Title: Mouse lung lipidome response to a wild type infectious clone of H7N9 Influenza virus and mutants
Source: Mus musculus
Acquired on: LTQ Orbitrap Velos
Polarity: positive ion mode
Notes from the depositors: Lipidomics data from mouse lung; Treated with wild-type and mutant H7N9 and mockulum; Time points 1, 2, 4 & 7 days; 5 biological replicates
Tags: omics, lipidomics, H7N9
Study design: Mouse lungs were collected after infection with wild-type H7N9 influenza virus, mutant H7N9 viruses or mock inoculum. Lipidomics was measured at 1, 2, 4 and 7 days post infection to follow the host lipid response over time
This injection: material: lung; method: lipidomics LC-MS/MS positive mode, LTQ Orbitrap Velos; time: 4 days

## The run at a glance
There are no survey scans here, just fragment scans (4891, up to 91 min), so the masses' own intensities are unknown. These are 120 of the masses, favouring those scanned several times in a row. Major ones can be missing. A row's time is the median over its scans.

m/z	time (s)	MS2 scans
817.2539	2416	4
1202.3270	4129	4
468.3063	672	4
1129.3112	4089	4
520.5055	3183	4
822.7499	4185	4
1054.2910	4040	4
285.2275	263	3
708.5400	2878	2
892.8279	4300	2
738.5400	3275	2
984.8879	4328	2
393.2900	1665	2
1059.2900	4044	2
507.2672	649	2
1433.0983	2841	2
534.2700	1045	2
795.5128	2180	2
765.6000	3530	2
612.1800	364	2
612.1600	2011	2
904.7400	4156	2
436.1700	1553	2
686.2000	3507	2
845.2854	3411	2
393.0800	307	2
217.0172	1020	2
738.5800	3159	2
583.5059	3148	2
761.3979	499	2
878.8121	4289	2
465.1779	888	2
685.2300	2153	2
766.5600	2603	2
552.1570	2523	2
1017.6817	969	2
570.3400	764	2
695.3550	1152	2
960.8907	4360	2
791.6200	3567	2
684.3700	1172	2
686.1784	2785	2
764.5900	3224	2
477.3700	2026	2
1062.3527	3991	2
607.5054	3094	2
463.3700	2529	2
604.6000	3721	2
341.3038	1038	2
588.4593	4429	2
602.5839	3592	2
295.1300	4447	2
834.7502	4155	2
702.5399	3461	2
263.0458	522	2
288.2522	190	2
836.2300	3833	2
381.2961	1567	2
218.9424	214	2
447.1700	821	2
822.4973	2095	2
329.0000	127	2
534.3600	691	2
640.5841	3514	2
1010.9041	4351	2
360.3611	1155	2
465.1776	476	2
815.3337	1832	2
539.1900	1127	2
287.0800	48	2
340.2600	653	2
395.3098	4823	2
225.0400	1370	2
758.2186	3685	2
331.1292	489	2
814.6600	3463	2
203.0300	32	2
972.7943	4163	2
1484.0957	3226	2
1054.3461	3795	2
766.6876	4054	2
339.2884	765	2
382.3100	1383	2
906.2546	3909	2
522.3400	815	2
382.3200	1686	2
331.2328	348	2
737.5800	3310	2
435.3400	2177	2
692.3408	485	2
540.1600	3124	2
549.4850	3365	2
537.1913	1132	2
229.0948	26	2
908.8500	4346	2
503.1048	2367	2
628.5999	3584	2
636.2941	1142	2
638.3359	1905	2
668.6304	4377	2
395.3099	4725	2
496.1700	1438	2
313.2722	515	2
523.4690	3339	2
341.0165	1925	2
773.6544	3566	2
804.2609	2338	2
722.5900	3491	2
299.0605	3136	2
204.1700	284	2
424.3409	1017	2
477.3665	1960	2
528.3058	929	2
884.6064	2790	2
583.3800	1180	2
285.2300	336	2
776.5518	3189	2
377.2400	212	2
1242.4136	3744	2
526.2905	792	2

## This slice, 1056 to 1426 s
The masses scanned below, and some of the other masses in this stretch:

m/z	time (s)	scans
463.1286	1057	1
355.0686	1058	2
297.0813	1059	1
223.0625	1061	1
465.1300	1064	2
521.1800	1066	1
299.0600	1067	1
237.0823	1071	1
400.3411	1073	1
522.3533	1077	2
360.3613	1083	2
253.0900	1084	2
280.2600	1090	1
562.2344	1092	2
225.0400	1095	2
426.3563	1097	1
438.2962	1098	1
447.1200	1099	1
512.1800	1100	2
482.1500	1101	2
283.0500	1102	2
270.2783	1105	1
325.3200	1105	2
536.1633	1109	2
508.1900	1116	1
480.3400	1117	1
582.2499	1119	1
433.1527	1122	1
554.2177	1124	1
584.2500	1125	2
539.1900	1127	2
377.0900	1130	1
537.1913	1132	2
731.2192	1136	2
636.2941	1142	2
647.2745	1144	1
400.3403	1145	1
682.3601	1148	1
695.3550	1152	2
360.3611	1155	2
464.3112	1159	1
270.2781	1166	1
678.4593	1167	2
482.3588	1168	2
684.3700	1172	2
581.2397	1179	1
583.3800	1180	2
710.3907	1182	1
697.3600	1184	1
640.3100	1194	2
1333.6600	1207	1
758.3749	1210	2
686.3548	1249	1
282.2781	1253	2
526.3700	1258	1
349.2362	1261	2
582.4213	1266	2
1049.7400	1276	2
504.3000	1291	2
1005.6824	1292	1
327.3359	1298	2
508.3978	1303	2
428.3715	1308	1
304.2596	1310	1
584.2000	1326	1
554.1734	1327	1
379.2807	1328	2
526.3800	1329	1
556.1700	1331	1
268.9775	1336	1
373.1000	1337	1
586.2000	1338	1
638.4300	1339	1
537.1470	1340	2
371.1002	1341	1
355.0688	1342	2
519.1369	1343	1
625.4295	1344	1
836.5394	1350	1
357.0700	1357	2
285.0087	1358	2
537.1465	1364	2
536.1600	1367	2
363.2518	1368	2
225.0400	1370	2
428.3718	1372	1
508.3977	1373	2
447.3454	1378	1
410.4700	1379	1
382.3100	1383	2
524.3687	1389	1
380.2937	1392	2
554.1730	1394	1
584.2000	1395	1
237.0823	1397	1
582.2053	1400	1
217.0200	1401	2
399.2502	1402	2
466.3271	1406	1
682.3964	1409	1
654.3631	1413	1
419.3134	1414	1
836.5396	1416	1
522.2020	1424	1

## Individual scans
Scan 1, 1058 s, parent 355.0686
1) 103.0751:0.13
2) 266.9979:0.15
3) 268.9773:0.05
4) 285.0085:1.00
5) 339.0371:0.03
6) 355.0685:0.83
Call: Likely siloxane background ion.

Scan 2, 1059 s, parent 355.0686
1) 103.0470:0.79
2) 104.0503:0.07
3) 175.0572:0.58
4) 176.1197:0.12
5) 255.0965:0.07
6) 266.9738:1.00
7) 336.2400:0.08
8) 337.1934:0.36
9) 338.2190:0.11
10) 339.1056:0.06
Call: Likely siloxane background ion. This scan alone may not settle the call.

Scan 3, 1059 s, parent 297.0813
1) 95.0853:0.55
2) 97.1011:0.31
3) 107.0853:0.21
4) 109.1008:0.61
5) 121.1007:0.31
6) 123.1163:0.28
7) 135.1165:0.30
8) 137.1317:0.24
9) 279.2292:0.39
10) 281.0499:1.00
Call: Likely siloxane background ion. This scan alone may not settle the call.

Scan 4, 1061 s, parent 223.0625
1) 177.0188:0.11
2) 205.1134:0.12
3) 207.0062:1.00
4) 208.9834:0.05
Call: Reads as iron adduct ion (FeC8H18NONa+).

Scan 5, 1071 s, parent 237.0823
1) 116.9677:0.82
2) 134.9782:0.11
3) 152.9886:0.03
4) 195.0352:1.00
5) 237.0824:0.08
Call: Likely inorganic or metal-containing ion.

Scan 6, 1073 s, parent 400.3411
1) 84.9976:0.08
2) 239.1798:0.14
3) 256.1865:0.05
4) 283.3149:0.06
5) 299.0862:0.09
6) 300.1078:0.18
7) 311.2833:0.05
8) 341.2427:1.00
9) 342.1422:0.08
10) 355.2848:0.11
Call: Tentative composition C23H46NO4+. This scan alone may not settle the call. Some main peaks are unassigned, so the spectrum may be mixed.

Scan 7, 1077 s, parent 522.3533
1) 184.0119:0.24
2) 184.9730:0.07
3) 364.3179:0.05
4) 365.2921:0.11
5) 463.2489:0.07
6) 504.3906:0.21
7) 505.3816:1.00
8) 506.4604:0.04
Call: Tentative composition C26H53NO7P+. Some main peaks are unassigned, so the spectrum may be mixed.

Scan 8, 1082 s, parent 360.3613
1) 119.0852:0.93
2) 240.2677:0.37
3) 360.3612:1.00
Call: [M]+ of C25H46N; a weak lead is (4-ethylphenyl)methyl-dimethyl-tetradecylazanium, CCCCCCCCCCCCCC[N+](C)(C)Cc1ccc(CC)cc1 or something close to it.
Structure candidates for C25H46N [M]+, most likely first:
  (4-ethylphenyl)methyl-dimethyl-tetradecylazanium, CCCCCCCCCCCCCC[N+](C)(C)Cc1ccc(CC)cc1 (0.37)
  something else (0.63)
Peak formulas, by exact mass:
  119.0852: C9H11+
  240.2677: C16H34N+
  360.3612: precursor

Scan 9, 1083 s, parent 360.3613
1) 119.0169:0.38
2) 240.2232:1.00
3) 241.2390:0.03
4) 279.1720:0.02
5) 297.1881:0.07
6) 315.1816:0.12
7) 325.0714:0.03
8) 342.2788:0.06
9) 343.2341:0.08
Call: Ion formula C25H46N+; adduct and structure open. This scan alone may not settle the call. Some main peaks are unassigned, so the spectrum may be mixed.

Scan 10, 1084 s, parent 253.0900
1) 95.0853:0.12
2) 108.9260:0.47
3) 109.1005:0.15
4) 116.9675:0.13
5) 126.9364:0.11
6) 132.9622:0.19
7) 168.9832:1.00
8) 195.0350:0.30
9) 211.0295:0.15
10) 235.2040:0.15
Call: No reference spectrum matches. No formula scored well. By mass alone: 109.1005 C8H13+, 95.0853 C7H11+.

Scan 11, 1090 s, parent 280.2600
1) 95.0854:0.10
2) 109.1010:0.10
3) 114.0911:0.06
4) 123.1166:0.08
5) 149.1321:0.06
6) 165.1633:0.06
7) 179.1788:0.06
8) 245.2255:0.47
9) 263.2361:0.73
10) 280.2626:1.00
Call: Tentative composition C18H34NO+.
Peak formulas, by exact mass:
  95.0854: C7H11+
  109.1010: C8H13+
  114.0911: C6H12NO+
  123.1166: C9H15+
  149.1321: C11H17+
  165.1633: C12H21+
  179.1788: C13H23+
  245.2255: C18H29+
  263.2361: C18H31O+
  280.2626: precursor

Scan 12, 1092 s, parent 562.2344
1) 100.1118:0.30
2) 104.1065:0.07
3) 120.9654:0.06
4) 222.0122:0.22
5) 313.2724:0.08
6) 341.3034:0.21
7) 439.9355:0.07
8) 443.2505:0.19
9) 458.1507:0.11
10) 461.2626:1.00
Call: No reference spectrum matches. No formula scored well. By mass alone: 104.1065 C5H14NO+, 100.1118 C6H14N+.

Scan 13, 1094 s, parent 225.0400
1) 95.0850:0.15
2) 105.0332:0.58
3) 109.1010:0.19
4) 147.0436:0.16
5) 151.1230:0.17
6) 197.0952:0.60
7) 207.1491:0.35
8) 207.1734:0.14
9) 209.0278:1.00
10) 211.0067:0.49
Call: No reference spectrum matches. No formula scored well.

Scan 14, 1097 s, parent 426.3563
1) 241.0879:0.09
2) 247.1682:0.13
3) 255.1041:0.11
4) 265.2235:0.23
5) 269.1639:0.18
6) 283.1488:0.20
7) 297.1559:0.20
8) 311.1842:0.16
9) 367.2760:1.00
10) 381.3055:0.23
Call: Tentative composition C25H48NO4+. Some main peaks are unassigned, so the spectrum may be mixed.

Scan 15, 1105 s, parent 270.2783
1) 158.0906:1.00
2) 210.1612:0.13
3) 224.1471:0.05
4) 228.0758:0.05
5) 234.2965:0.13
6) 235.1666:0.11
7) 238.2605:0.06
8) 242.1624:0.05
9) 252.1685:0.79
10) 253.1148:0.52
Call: Tentative composition C17H36NO+. This scan alone may not settle the call. Some main peaks are unassigned, so the spectrum may be mixed.

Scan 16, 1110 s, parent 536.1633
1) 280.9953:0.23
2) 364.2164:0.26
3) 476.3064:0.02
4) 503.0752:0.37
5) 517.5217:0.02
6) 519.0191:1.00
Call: Likely siloxane background ion. This scan alone may not settle the call.

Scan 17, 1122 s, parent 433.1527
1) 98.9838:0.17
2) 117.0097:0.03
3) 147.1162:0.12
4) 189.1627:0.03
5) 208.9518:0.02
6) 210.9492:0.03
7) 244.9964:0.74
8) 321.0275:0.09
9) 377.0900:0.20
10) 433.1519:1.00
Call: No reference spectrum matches. No formula scored well. Neutral losses: C4H8 to 377.0900. By mass alone: 147.1162 C11H15+.

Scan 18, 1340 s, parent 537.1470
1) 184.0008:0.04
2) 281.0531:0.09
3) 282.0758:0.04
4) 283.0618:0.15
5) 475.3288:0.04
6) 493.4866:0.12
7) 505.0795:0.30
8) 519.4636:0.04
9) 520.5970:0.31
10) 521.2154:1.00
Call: Likely siloxane background ion. This scan alone may not settle the call.

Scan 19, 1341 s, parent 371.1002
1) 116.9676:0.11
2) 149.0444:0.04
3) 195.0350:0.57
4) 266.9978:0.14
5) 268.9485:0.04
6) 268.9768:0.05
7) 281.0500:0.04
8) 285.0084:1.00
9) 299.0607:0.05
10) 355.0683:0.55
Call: Likely siloxane background ion.

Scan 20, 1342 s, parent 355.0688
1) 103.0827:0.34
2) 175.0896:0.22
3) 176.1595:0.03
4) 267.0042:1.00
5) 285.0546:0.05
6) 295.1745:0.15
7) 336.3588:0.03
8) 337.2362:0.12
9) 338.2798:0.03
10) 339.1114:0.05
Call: Likely siloxane background ion. This scan alone may not settle the call.

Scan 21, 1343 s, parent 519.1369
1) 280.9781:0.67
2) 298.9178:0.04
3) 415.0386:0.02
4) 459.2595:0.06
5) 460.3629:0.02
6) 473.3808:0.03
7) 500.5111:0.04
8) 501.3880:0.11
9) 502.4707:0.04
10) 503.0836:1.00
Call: Likely siloxane background ion. This scan alone may not settle the call.

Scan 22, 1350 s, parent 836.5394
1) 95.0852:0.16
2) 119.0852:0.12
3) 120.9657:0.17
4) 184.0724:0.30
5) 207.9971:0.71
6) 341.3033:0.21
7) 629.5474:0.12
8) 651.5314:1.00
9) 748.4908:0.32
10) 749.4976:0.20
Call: Fragments are those of a phosphatidylserine. Mass fits PS 40:6, C46H78NO10P, as [M+H]+. Sum composition; the individual chains are not resolved.
Peak formulas, by exact mass:
  95.0852: C7H11+
  119.0852: C9H11+
  341.3033: C21H41O3+
  629.5474: C41H73O4+
  748.4908: C42H71NO8P+

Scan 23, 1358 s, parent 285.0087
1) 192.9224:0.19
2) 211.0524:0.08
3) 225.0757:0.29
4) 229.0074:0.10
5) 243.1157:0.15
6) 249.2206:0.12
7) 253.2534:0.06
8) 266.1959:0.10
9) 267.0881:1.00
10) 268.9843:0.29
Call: Likely inorganic or metal-containing ion. This scan alone may not settle the call.

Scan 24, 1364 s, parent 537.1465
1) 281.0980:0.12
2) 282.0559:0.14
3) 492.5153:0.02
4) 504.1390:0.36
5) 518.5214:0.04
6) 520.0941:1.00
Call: Likely siloxane background ion. This scan alone may not settle the call.

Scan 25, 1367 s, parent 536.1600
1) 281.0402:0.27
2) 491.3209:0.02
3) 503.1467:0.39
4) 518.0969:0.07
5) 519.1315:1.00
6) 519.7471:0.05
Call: Likely siloxane background ion. This scan alone may not settle the call.

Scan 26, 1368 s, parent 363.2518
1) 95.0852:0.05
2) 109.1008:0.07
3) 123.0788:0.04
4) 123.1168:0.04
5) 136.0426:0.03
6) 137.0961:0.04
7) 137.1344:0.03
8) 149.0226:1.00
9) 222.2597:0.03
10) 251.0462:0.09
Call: C22H35O4+; most likely C22H34O4 as [M+H]+. No structure assigned. Likely class: Benzene and substituted derivatives.
Structure candidates for C22H34O4 [M+H]+, most likely first:
  Diheptyl phthalate, CCCCCCCOC(=O)c1ccccc1C(=O)OCCCCCCC (0.09)
  2-tetradecoxycarbonylbenzoic acid, CCCCCCCCCCCCCCOC(=O)c1ccccc1C(=O)O (0.05)
  Diisoheptyl phthalate, CC(C)CCCCOC(=O)c1ccccc1C(=O)OCCCCC(C)C (0.04)
  something else (0.82)
Peak formulas, by exact mass:
  95.0852: C7H11+
  109.1008: C8H13+
  123.1168: C9H15+
  137.0961: C9H13O+
  149.0226: C8H5O3+

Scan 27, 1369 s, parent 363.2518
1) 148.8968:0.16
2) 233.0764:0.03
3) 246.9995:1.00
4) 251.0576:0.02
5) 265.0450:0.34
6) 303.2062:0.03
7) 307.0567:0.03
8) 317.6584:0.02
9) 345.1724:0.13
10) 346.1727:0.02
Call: Ion formula C22H35O4+; adduct and structure open. This scan alone may not settle the call. Some main peaks are unassigned, so the spectrum may be mixed.

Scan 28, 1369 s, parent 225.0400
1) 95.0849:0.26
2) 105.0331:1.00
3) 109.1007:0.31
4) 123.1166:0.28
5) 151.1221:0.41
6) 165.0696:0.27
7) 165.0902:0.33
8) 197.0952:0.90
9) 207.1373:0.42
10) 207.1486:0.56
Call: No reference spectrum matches. No formula scored well.

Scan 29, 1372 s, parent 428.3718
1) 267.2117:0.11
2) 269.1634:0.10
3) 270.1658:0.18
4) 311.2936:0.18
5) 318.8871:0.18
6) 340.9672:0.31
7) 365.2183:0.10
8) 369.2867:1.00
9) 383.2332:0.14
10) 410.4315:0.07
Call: Ion formula C25H50NO4+; adduct and structure open.

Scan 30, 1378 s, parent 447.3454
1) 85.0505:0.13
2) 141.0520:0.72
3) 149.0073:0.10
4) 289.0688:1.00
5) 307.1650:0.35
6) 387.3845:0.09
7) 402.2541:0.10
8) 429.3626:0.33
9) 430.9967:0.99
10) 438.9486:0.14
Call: Tentative composition C28H47O4+. This scan alone may not settle the call. Some main peaks are unassigned, so the spectrum may be mixed.

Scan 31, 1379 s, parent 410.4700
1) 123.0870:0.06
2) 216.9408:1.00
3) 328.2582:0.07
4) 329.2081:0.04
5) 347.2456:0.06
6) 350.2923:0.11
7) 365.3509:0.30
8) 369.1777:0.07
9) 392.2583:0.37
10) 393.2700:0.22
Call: Tentative composition C28H60N+.

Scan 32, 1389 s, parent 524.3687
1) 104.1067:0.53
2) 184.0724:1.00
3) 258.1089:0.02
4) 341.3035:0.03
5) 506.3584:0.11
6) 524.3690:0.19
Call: Level 3: LPC 18:0 | C26H54NO7P | [M+H]+. Branching and the place of the chain on the backbone are not determined.
Peak formulas, by exact mass:
  104.1067: C5H14NO+
  184.0724: C5H15NO4P+
  506.3584: C26H53NO6P+
  524.3690: precursor

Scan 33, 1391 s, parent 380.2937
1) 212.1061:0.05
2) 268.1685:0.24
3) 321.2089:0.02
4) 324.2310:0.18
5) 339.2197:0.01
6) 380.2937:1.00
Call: C26H38NO+; most likely C26H37NO as [M+H]+. No structure assigned.
Structure candidates for C26H37NO [M+H]+, most likely first:
  2-phenyl-N-(2,4,6-tritert-butylphenyl)acetamide, CC(C)(C)c1cc(C(C)(C)C)c(NC(=O)Cc2ccccc2)c(C(C)(C)C)c1 (0.22)
  Cc1ccc(C(=O)Nc2c(C(C)(C)C)cc(C(C)(C)C)cc2C(C)(C)C)cc1 (in silico) (0.04)
  something else (0.74)
Peak formulas, by exact mass:
  212.1061: C14H14NO+
  268.1685: C18H22NO+
  324.2310: C22H30NO+
  380.2937: precursor

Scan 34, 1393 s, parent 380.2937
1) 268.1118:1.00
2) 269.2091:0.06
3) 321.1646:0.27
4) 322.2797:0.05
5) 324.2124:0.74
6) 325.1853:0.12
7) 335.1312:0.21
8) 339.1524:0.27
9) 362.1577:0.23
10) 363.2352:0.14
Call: Ion formula C26H38NO+; adduct and structure open. This scan alone may not settle the call. Some main peaks are unassigned, so the spectrum may be mixed.

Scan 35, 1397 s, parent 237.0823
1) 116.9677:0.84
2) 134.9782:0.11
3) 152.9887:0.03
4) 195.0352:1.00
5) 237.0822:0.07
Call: Likely inorganic or metal-containing ion.

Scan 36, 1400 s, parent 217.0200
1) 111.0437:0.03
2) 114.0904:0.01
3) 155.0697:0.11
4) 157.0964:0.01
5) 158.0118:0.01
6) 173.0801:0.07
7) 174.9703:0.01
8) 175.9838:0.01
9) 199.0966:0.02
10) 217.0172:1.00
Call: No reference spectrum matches. No formula scored well.

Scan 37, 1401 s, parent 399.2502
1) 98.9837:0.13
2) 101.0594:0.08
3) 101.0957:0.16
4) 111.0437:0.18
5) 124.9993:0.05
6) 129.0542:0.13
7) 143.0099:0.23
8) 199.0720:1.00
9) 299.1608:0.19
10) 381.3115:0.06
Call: Tentative: Tri(butoxyethyl)phosphate (C18H39O7P, [M+H]+), O(CCOCCCC)P(=O)(OCCOCCCC)OCCOCCCC, or a close isomer. Class: Organic acids and derivatives > Organic phosphoric acids and derivatives.
Peak formulas, by exact mass:
  98.9837: H4O4P+
  101.0957: C6H13O+
  124.9993: C2H6O4P+
  143.0099: C2H8O5P+
  199.0720: C6H16O5P+
  299.1608: C12H28O6P+

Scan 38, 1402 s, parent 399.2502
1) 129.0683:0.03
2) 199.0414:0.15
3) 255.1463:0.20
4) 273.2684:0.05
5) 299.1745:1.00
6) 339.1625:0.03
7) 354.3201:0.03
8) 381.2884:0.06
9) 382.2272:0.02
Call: Ion formula C18H40O7P+; adduct and structure open. This scan alone may not settle the call.

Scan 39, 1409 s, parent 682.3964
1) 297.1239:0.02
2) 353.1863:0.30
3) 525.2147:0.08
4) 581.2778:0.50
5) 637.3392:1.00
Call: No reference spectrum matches. No formula scored well. Neutral losses: C2H7N to 637.3392.

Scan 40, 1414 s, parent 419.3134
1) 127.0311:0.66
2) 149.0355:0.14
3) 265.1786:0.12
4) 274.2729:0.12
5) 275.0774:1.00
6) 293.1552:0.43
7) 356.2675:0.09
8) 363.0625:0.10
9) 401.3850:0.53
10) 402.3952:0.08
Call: Tentative composition C26H43O4+. Some main peaks are unassigned, so the spectrum may be mixed.

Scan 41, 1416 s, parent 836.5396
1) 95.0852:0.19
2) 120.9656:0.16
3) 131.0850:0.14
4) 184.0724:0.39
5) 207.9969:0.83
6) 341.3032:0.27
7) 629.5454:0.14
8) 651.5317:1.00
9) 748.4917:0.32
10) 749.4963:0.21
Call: Tentatively the lipid PS 40:6 (C46H78NO10P, [M+H]+).
Peak formulas, by exact mass:
  95.0852: C7H11+
  131.0850: C10H11+
  184.0724: C5H15NO4P+
  341.3032: C21H41O3+
  629.5454: C41H73O4+
  748.4917: C42H71NO8P+

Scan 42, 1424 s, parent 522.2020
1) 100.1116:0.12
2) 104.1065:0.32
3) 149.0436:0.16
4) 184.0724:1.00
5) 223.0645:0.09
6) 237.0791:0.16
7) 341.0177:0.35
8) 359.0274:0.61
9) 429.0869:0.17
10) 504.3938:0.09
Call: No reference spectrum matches. No formula scored well. By mass alone: 104.1065 C5H14NO+, 100.1116 C6H14N+. Commonly read as 104.1065 (choline), though other structures fit.

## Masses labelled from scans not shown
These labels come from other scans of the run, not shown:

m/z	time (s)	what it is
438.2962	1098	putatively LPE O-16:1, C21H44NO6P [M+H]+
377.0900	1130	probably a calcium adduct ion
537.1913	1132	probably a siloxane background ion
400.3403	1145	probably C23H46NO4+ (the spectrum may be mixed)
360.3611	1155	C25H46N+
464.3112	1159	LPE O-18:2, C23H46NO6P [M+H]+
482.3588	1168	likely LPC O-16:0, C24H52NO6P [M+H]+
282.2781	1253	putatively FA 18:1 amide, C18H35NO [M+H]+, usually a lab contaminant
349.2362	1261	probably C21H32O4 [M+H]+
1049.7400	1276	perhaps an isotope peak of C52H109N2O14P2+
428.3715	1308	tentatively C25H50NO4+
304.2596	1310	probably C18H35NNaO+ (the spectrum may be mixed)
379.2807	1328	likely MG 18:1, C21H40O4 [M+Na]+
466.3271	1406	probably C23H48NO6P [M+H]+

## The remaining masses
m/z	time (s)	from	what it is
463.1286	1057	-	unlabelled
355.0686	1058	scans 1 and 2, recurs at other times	probably a siloxane background ion (perhaps background, or a peak's tail)
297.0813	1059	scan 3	probably a siloxane background ion
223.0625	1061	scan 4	probably an iron adduct ion
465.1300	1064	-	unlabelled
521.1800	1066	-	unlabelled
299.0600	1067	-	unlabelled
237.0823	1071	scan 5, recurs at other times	probably an inorganic or metal-containing ion (perhaps background, or a peak's tail)
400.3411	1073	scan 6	tentatively C23H46NO4+ (the spectrum may be mixed)
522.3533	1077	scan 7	tentatively C26H53NO7P+ (the spectrum may be mixed)
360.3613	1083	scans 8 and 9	tentatively (4-ethylphenyl)methyl-dimethyl-tetradecylazanium or an isomer, C25H46N [M]+, usually a lab contaminant
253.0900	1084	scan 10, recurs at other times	unlabelled (perhaps background, or a peak's tail)
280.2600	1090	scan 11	tentatively C18H34NO+
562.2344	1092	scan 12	unlabelled
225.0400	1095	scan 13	unlabelled
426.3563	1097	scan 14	tentatively C25H48NO4+ (the spectrum may be mixed)
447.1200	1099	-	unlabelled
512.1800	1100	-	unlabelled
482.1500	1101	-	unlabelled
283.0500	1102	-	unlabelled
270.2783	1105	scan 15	tentatively C17H36NO+ (the spectrum may be mixed)
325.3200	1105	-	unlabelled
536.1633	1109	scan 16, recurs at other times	probably a siloxane background ion (perhaps background, or a peak's tail)
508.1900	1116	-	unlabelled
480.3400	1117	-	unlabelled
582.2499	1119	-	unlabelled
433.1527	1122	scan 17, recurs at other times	unlabelled (perhaps background, or a peak's tail)
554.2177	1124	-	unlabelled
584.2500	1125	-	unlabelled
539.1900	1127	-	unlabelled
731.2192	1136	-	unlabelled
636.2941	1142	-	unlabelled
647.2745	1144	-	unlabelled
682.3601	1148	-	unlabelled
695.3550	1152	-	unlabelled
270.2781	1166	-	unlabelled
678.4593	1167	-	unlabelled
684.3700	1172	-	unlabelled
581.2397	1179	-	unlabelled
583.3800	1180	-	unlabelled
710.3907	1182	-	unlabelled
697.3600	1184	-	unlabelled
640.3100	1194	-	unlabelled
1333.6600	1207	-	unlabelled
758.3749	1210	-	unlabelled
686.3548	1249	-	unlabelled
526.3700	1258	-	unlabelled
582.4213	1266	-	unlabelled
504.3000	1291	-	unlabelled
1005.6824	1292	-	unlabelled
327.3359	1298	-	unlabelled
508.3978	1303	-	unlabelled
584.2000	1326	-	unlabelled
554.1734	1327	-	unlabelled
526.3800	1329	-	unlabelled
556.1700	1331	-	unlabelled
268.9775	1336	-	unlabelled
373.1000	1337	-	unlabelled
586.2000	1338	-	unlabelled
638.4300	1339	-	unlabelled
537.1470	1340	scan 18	probably a siloxane background ion
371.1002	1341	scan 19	probably a siloxane background ion
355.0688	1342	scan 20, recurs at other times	probably a siloxane background ion (perhaps background, or a peak's tail)
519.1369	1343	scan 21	probably a siloxane background ion
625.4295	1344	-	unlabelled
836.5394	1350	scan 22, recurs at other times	PS 40:6, C46H78NO10P [M+H]+ (perhaps background, or a peak's tail)
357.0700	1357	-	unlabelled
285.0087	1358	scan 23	probably an inorganic or metal-containing ion
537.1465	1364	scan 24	probably a siloxane background ion
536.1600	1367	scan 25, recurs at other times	probably a siloxane background ion (perhaps background, or a peak's tail)
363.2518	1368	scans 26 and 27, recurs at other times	probably C22H34O4 [M+H]+ (perhaps background, or a peak's tail)
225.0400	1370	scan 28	unlabelled
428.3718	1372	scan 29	probably C25H50NO4+
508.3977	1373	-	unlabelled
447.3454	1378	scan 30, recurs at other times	tentatively C28H47O4+ (the spectrum may be mixed) (perhaps background, or a peak's tail)
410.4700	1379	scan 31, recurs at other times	tentatively C28H60N+ (perhaps background, or a peak's tail)
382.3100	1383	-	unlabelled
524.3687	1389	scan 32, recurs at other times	LPC 18:0, C26H54NO7P [M+H]+ (perhaps background, or a peak's tail)
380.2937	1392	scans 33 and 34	probably C26H37NO [M+H]+
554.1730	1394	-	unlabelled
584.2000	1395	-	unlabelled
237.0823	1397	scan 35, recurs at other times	probably an inorganic or metal-containing ion (perhaps background, or a peak's tail)
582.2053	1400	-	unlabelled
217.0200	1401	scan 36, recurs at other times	unlabelled (perhaps background, or a peak's tail)
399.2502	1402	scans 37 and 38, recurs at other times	tentatively Tri(butoxyethyl)phosphate or an isomer, C18H39O7P [M+H]+, usually a lab contaminant (perhaps background, or a peak's tail)
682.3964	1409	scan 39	unlabelled
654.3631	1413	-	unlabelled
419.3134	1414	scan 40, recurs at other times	tentatively C26H43O4+ (the spectrum may be mixed) (perhaps background, or a peak's tail)
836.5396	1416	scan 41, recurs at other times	tentatively PS 40:6, C46H78NO10P [M+H]+ (perhaps background, or a peak's tail)
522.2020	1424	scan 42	unlabelled